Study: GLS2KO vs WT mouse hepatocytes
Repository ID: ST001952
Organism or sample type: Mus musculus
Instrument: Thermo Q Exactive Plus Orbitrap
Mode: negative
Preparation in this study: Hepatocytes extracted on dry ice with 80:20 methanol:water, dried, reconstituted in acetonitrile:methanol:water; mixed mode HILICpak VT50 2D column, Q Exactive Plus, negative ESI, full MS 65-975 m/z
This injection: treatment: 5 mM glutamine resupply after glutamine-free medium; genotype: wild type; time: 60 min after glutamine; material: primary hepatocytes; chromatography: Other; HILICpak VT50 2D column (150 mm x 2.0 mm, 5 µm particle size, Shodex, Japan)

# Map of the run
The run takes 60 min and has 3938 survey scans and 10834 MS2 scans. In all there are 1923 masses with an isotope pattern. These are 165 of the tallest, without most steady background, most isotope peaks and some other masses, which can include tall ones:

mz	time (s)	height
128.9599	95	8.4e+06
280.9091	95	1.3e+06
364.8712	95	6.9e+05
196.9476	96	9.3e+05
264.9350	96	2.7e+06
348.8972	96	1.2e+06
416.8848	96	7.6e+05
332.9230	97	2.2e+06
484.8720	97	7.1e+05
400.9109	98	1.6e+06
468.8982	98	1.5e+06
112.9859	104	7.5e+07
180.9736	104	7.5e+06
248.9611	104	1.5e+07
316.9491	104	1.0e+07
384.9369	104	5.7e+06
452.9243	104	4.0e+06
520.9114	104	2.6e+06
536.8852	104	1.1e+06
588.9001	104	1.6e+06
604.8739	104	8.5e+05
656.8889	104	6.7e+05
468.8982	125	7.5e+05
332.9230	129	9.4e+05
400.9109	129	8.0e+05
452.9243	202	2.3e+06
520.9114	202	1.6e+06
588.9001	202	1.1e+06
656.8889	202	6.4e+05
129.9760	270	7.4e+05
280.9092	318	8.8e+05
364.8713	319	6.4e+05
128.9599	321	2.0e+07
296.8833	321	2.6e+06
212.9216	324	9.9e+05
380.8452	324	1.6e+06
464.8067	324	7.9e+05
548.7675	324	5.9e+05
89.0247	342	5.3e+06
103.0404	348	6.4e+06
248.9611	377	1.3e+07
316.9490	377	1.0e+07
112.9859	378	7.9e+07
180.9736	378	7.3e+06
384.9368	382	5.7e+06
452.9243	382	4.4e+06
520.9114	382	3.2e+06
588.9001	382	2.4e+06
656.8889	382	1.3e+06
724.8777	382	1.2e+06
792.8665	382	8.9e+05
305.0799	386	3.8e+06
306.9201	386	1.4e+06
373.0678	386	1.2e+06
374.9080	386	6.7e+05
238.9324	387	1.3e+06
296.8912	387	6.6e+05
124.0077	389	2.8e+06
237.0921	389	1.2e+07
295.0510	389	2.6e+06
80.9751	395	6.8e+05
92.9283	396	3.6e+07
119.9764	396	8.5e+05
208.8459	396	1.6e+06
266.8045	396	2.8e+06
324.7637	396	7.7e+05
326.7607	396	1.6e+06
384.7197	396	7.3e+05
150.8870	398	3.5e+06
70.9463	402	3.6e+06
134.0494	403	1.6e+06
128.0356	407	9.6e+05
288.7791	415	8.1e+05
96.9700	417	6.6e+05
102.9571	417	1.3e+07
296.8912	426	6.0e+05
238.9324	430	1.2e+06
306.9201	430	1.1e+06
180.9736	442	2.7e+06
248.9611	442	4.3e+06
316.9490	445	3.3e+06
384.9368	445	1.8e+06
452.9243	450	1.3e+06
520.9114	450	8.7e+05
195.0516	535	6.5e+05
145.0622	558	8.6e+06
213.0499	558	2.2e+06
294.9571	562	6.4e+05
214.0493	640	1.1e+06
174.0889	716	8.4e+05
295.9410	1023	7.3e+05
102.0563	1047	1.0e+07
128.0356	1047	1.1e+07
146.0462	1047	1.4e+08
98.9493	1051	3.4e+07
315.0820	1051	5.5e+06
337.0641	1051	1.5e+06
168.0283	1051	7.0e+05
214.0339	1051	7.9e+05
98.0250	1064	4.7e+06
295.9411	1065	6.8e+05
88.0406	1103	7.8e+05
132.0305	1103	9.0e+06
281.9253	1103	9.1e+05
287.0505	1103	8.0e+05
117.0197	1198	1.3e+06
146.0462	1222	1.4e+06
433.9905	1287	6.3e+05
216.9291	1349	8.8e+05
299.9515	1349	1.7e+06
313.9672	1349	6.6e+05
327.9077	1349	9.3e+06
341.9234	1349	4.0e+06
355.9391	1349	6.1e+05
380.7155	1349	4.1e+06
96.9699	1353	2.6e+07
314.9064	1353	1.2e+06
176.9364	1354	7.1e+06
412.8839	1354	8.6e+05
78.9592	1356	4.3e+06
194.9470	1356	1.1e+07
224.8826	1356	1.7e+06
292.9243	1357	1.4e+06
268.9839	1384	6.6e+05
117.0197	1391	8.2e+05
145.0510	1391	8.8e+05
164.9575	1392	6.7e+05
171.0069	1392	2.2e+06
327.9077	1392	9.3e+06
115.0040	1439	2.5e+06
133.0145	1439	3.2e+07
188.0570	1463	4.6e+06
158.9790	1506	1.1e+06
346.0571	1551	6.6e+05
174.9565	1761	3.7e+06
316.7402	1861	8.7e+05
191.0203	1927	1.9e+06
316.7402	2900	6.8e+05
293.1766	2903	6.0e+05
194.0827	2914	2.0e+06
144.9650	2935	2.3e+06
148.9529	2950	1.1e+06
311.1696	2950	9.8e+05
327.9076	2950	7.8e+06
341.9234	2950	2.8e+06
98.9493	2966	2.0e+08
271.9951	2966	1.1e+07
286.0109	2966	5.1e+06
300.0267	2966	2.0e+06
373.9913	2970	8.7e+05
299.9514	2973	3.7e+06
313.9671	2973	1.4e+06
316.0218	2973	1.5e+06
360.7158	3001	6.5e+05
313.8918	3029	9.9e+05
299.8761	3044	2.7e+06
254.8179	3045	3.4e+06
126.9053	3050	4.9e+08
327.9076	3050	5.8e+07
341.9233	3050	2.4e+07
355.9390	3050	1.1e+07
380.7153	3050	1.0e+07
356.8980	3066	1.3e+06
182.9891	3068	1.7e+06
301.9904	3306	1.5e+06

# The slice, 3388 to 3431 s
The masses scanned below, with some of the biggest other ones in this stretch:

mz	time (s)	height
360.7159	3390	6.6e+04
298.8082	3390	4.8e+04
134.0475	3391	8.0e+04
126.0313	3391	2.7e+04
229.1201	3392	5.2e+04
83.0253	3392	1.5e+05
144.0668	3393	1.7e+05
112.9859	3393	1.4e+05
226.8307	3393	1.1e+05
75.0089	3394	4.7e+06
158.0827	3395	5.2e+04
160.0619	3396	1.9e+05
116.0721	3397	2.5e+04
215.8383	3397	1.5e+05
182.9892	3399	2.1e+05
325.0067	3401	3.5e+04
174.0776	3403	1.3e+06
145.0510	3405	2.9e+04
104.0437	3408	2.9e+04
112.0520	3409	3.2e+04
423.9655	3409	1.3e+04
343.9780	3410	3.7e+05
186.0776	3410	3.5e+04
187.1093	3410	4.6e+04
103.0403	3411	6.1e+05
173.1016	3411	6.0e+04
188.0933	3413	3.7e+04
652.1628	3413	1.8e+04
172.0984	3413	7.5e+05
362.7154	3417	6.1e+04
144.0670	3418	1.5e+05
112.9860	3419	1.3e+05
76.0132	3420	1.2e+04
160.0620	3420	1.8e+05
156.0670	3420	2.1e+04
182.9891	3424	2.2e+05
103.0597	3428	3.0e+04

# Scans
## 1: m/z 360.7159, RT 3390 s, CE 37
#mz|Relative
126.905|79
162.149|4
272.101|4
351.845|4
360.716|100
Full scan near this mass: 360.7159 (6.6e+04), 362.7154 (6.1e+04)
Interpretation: Reads as inorganic or metal-containing ion. Confidence 0.65.

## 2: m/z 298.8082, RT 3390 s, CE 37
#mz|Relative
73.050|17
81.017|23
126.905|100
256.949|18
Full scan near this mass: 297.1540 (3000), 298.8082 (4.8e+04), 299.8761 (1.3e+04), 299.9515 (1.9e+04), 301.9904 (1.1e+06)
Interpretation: Reads as inorganic or metal-containing ion. Confidence 0.65.

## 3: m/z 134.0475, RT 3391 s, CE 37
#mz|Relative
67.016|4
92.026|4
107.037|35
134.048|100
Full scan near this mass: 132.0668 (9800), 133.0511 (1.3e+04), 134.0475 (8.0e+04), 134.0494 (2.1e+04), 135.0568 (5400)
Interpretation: [M-H]- of C5H5N5; best candidate, uncertain: Adenine, Nc1nc[nH]c2ncnc1-2. Confidence 0.60.
Fragment ions: 134.048: precursor; 107.037: C4H3N4-; 92.026: C4H2N3-
Ranked candidates for C5H5N5 [M-H]-: Adenine, Nc1nc[nH]c2ncnc1-2 (60%); 1H-Pyrazolo[3,4-d]pyrimidin-4-amine, Nc1ncnc2[nH]ncc12 (15%); other (25%)

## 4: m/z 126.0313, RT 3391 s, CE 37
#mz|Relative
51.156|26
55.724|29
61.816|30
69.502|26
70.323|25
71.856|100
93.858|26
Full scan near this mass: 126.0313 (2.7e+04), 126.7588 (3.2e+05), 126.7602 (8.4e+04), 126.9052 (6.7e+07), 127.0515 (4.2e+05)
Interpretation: Ion formula probably C4H4N3O2-. This ion alone may not settle the call. Much of the strong signal is not assigned to this ion. The spectrum may be mixed.

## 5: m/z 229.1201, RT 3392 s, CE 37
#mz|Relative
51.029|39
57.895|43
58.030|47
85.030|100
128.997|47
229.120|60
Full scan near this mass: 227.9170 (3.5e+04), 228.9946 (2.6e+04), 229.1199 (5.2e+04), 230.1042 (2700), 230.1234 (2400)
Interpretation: Ion formula probably C10H17N2O4-. Confidence 0.55.
Fragment ions: 229.120: precursor; 85.030: C4H5O2-; 58.030: C2H4NO-

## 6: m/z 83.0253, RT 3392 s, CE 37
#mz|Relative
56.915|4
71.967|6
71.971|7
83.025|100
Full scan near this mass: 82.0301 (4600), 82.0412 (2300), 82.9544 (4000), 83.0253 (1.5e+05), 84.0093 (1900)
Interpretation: Ion formula C3H3N2O-; adduct and structure open.

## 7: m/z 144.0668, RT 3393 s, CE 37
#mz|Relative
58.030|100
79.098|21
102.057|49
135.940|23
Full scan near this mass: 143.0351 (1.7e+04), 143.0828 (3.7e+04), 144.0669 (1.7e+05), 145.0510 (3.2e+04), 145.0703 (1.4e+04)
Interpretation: [M-H]- of C6H11NO3; best candidate, uncertain: 4-acetamidobutanoate, CC(=O)NCCCC(=O)O. Confidence 0.51. Class: Carboxylic acids and derivatives.
Fragment ions: 102.057: C4H8NO2-; 58.030: C2H4NO-
Ranked candidates for C6H11NO3 [M-H]-: 4-acetamidobutanoate, CC(=O)NCCCC(=O)O (51%); 2-acetamidobutanoic acid, CCC(NC(C)=O)C(=O)O (7%); other (42%)

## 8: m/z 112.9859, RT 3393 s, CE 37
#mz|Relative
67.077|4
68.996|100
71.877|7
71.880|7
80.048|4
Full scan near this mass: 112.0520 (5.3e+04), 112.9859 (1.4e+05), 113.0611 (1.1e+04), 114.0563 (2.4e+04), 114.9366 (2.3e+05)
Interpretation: [M-H]- of C2HF3O2; best candidate, uncertain: Trifluoroacetic acid, O=C(O)C(F)(F)F. Confidence 0.51.
Fragment ions: 68.996: CF3-
Ranked candidates for C2HF3O2 [M-H]-: Trifluoroacetic acid, O=C(O)C(F)(F)F (51%); 2,2-difluoro-2-hydroxyacetyl fluoride, O=C(F)C(O)(F)F (10%); 3,3,4-trifluorodioxetane, FC1OOC1(F)F (5%); other (34%)

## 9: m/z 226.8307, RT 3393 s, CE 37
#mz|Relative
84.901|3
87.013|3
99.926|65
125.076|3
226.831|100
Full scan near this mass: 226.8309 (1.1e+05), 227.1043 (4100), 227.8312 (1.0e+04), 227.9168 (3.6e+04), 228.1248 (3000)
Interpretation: Reads as inorganic or metal-containing ion. Confidence 0.65.

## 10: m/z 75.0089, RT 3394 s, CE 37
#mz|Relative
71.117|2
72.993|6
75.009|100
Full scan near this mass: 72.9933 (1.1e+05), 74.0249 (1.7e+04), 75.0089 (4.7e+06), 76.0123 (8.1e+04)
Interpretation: Ion formula C2H3O3-; adduct and structure open. This scan alone may not settle the call.

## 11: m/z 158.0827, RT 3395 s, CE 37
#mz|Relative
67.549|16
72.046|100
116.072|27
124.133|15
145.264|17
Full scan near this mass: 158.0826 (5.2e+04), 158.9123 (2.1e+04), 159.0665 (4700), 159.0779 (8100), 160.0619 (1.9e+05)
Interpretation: C7H12NO3-; most likely C7H13NO3 as [M-H]-. No structure assigned. Confidence 0.88.
Fragment ions: 116.072: C5H10NO2-; 72.046: C3H6NO-
Ranked candidates for C7H13NO3 [M-H]-: 3-[acetyl(methyl)amino]-2-methylpropanoic acid, CC(=O)N(C)CC(C)C(=O)O (10%); other (90%)

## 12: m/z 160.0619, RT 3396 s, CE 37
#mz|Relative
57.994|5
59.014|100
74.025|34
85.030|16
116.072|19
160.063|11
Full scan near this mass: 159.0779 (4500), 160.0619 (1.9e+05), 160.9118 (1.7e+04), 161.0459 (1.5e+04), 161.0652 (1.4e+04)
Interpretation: C6H10NO4-; most likely C6H11NO4 as [M-H]-. No structure assigned. Confidence 0.97.
Fragment ions: 160.063: precursor; 116.072: C5H10NO2-; 85.030: C4H5O2-; 74.025: C2H4NO2-; 59.014: C2H3O2-; 57.994: CNO2-
Ranked candidates for C6H11NO4 [M-H]-: 4-[acetyl(hydroxy)amino]butanoic acid, CC(=O)N(O)CCCC(=O)O (26%); other (74%)

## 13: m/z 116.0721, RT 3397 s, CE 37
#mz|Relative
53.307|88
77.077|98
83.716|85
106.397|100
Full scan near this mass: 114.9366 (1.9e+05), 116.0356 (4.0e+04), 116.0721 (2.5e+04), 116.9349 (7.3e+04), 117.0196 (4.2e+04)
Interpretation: Ion formula C5H10NO2-; adduct and structure open. This scan alone may not settle the call. Much of the strong signal is not assigned to this ion. The spectrum may be mixed.

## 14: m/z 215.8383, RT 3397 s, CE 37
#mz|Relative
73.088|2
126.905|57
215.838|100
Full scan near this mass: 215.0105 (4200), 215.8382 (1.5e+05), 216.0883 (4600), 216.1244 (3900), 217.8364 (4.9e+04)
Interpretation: Reads as inorganic or metal-containing ion. Confidence 0.65.

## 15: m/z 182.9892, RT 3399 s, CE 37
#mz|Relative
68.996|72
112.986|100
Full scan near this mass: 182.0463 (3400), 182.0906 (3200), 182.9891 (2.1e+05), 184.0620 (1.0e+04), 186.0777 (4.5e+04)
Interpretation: Ion formula C3HF6O2-; adduct and structure open. Confidence 1.00.
Fragment ions: 112.986: C2F3O2-; 68.996: CF3-

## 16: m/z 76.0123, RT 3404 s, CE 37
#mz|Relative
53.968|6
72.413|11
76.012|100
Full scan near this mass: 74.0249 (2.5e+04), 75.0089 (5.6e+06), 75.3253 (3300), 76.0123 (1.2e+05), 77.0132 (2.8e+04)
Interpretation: Ion formula C2H3O3-; adduct and structure open. The selected precursor is its M+1 isotope peak.

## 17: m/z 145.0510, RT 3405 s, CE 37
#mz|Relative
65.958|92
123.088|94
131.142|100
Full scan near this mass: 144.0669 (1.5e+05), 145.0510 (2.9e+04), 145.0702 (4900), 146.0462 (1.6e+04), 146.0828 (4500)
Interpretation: Ion formula C6H9O4-; adduct and structure open. Much of the strong signal is not assigned to this ion.

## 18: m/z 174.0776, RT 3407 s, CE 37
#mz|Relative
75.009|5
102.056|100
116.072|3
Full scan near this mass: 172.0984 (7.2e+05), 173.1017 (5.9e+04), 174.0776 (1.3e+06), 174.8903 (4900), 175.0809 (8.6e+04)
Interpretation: C7H12NO4-; most likely C7H13NO4 as [M-H]-. No structure assigned. Confidence 0.98. Class: Carboxylic acids and derivatives.
Fragment ions: 102.056: C4H8NO2-; 75.009: C2H3O3-

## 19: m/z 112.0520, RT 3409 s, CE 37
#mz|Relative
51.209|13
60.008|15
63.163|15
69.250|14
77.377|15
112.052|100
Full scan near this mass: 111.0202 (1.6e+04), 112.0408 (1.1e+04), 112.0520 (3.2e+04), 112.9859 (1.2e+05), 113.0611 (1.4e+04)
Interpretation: Ion formula probably C4H6N3O-. This scan alone may not settle the call.

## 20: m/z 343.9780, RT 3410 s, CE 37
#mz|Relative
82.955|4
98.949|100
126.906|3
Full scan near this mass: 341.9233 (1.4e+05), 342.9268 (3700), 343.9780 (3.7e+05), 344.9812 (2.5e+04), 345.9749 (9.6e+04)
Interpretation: Reads as inorganic or metal-containing ion. This scan alone may not settle the call. Confidence 0.78.

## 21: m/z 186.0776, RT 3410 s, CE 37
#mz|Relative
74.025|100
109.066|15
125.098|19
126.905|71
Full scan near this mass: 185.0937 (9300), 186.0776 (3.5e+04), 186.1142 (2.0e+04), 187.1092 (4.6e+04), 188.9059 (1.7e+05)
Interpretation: Ion formula probably C8H12NO4-. Confidence 0.56.
Fragment ions: 109.066: C7H9O-; 74.025: C2H4NO2-

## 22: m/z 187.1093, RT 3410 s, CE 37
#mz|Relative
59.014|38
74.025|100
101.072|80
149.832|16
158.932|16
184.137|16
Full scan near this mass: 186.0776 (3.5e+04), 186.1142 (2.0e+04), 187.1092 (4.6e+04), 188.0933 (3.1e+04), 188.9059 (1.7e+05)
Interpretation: C8H15N2O3-; most likely C8H16N2O3 as [M-H]-. No structure assigned. Confidence 0.97. Class: Carboxylic acids and derivatives.
Fragment ions: 101.072: C4H9N2O-; 74.025: C2H4NO2-; 59.014: C2H3O2-

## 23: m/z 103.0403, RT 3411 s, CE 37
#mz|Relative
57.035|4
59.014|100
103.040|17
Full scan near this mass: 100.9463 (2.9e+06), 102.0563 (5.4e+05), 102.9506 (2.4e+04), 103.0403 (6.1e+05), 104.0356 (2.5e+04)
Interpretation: Ion formula C4H7O3-; adduct and structure open. Confidence 1.00.
Fragment ions: 103.040: precursor; 59.014: C2H3O2-

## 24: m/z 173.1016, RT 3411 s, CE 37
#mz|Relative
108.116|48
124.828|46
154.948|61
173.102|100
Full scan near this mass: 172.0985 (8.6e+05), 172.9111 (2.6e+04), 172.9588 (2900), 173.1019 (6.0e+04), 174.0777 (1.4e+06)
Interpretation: Ion formula probably C8H14NO3-. The selected precursor is its M+1 isotope peak.

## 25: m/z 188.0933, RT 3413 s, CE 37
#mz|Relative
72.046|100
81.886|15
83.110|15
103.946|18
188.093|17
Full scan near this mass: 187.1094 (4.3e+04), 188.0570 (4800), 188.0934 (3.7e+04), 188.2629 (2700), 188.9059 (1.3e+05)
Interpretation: C8H14NO4-; most likely C8H15NO4 as [M-H]-. No structure assigned. Confidence 0.92.
Fragment ions: 188.093: precursor; 72.046: C3H6NO-

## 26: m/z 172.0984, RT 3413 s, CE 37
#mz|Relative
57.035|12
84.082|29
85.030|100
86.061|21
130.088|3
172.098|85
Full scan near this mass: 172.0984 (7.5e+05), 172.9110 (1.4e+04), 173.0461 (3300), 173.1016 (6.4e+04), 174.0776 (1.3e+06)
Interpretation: Ion formula C8H14NO3-; adduct and structure open. Confidence 1.00.
Fragment ions: 172.098: precursor; 86.061: C4H8NO-; 85.030: C4H5O2-; 84.082: C5H10N-; 57.035: C3H5O-

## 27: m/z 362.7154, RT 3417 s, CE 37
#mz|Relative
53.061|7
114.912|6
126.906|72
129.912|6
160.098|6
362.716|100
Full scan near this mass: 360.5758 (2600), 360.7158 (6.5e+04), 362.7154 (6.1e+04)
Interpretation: Reads as inorganic or metal-containing ion. Confidence 0.65.

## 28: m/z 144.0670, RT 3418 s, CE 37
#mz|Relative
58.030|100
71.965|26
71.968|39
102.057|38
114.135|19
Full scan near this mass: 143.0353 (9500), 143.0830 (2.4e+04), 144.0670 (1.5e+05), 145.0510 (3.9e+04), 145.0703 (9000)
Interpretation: C6H10NO3-; most likely C6H11NO3 as [M-H]-. No structure assigned. Confidence 0.96. Class: Carboxylic acids and derivatives.
Fragment ions: 102.057: C4H8NO2-; 58.030: C2H4NO-
Ranked candidates for C6H11NO3 [M-H]-: 4-acetamidobutanoate, CC(=O)NCCCC(=O)O (16%); 2-acetamidobutanoic acid, CCC(NC(C)=O)C(=O)O (10%); 3-acetamidobutanoic acid, CC(=O)NC(C)CC(=O)O (6%); N-acetyl-2-methylalanine, CC(=O)NC(C)(C)C(=O)O (3%); other (65%)

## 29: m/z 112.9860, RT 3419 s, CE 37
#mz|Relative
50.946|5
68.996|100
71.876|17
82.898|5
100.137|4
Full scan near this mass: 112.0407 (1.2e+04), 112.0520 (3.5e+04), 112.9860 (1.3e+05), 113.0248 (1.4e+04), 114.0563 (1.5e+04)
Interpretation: C2F3O2-; most likely C2HF3O2 as [M-H]-. No structure assigned. Confidence 0.97.
Fragment ions: 68.996: CF3-
Ranked candidates for C2HF3O2 [M-H]-: Trifluoroacetic acid, O=C(O)C(F)(F)F (49%); 2,2-difluoro-2-hydroxyacetyl fluoride, O=C(F)C(O)(F)F (11%); 3,3,4-trifluorodioxetane, FC1OOC1(F)F (5%); other (35%)

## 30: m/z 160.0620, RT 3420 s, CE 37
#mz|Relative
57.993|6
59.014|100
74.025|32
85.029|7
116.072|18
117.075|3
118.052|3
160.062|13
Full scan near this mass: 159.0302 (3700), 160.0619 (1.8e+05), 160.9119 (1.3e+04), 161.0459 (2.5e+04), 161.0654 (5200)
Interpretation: C6H10NO4-; most likely C6H11NO4 as [M-H]-. No structure assigned. Confidence 0.97.
Fragment ions: 160.062: precursor; 116.072: C5H10NO2-; 85.029: C4H5O2-; 74.025: C2H4NO2-; 59.014: C2H3O2-; 57.993: CNO2-
Ranked candidates for C6H11NO4 [M-H]-: 4-[acetyl(hydroxy)amino]butanoic acid, CC(=O)N(O)CCCC(=O)O (26%); other (74%)

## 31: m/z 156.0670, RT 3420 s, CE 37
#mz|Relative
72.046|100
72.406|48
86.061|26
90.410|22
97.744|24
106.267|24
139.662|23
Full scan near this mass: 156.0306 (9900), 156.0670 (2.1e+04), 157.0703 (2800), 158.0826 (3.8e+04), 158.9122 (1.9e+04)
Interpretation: Ion formula C7H10NO3-; adduct and structure open. This ion alone may not settle the call. Much of the strong signal is not assigned to this ion.

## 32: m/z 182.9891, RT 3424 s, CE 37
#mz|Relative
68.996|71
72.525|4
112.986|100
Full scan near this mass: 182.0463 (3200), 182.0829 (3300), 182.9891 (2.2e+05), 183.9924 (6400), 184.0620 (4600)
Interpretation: Ion formula C3HF6O2-; adduct and structure open. Confidence 1.00.
Fragment ions: 112.986: C2F3O2-; 68.996: CF3-

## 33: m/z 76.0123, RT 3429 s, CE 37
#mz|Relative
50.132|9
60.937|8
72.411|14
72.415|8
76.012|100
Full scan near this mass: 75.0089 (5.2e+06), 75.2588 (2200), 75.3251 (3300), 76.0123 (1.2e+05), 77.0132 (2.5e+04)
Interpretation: Ion formula C2H3O3-; adduct and structure open. The selected precursor is its M+1 isotope peak.

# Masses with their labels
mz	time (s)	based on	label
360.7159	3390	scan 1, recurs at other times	probably an inorganic or metal-containing ion (perhaps background, or a peak's tail)
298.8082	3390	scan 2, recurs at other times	probably an inorganic or metal-containing ion (perhaps background, or a peak's tail)
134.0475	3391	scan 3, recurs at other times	tentatively Adenine, C5H5N5 [M-H]- (perhaps background, or a peak's tail)
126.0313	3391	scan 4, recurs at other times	tentatively C4H4N3O2- (the spectrum may be mixed) (perhaps background, or a peak's tail)
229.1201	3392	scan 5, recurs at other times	tentatively C10H17N2O4- (perhaps background, or a peak's tail)
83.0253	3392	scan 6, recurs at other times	probably C3H3N2O- (perhaps background, or a peak's tail)
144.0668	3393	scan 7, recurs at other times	tentatively 4-acetamidobutanoate, C6H11NO3 [M-H]- (perhaps background, or a peak's tail)
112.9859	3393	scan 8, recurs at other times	tentatively Trifluoroacetic acid, C2HF3O2 [M-H]-, usually a lab contaminant (perhaps background, or a peak's tail)
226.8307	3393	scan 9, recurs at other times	probably an inorganic or metal-containing ion (perhaps background, or a peak's tail)
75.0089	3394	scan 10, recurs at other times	probably C2H3O3- (perhaps background, or a peak's tail)
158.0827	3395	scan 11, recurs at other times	probably C7H13NO3 [M-H]- (perhaps background, or a peak's tail)
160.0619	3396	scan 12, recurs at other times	probably C6H11NO4 [M-H]- (perhaps background, or a peak's tail)
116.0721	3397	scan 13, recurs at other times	probably C5H10NO2- (the spectrum may be mixed) (perhaps background, or a peak's tail)
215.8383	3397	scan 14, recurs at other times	probably an inorganic or metal-containing ion (perhaps background, or a peak's tail)
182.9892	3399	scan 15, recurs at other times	C3HF6O2- (perhaps background, or a peak's tail)
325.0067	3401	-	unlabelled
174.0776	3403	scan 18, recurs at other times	probably C7H13NO4 [M-H]- (perhaps background, or a peak's tail)
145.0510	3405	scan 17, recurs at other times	probably C6H9O4- (the spectrum may be mixed) (perhaps background, or a peak's tail)
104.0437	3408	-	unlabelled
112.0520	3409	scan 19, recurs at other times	tentatively C4H6N3O- (perhaps background, or a peak's tail)
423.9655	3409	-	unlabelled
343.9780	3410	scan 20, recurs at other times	probably an inorganic or metal-containing ion (perhaps background, or a peak's tail)
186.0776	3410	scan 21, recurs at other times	tentatively C8H12NO4- (perhaps background, or a peak's tail)
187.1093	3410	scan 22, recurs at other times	probably C8H16N2O3 [M-H]- (perhaps background, or a peak's tail)
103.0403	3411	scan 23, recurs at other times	C4H7O3- (perhaps background, or a peak's tail)
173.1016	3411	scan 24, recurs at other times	perhaps an isotope peak of C8H14NO3- (perhaps background, or a peak's tail)
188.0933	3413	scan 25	probably C8H15NO4 [M-H]-
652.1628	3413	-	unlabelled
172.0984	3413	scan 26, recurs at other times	C8H14NO3- (perhaps background, or a peak's tail)
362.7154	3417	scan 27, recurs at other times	probably an inorganic or metal-containing ion (perhaps background, or a peak's tail)
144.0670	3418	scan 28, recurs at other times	probably C6H11NO3 [M-H]- (perhaps background, or a peak's tail)
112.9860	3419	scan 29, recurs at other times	probably C2HF3O2 [M-H]- (perhaps background, or a peak's tail)
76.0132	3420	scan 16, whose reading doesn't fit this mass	unlabelled
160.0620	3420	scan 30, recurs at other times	probably C6H11NO4 [M-H]- (perhaps background, or a peak's tail)
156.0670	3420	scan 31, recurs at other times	probably C7H10NO3- (the spectrum may be mixed) (perhaps background, or a peak's tail)
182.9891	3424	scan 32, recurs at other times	C3HF6O2- (perhaps background, or a peak's tail)
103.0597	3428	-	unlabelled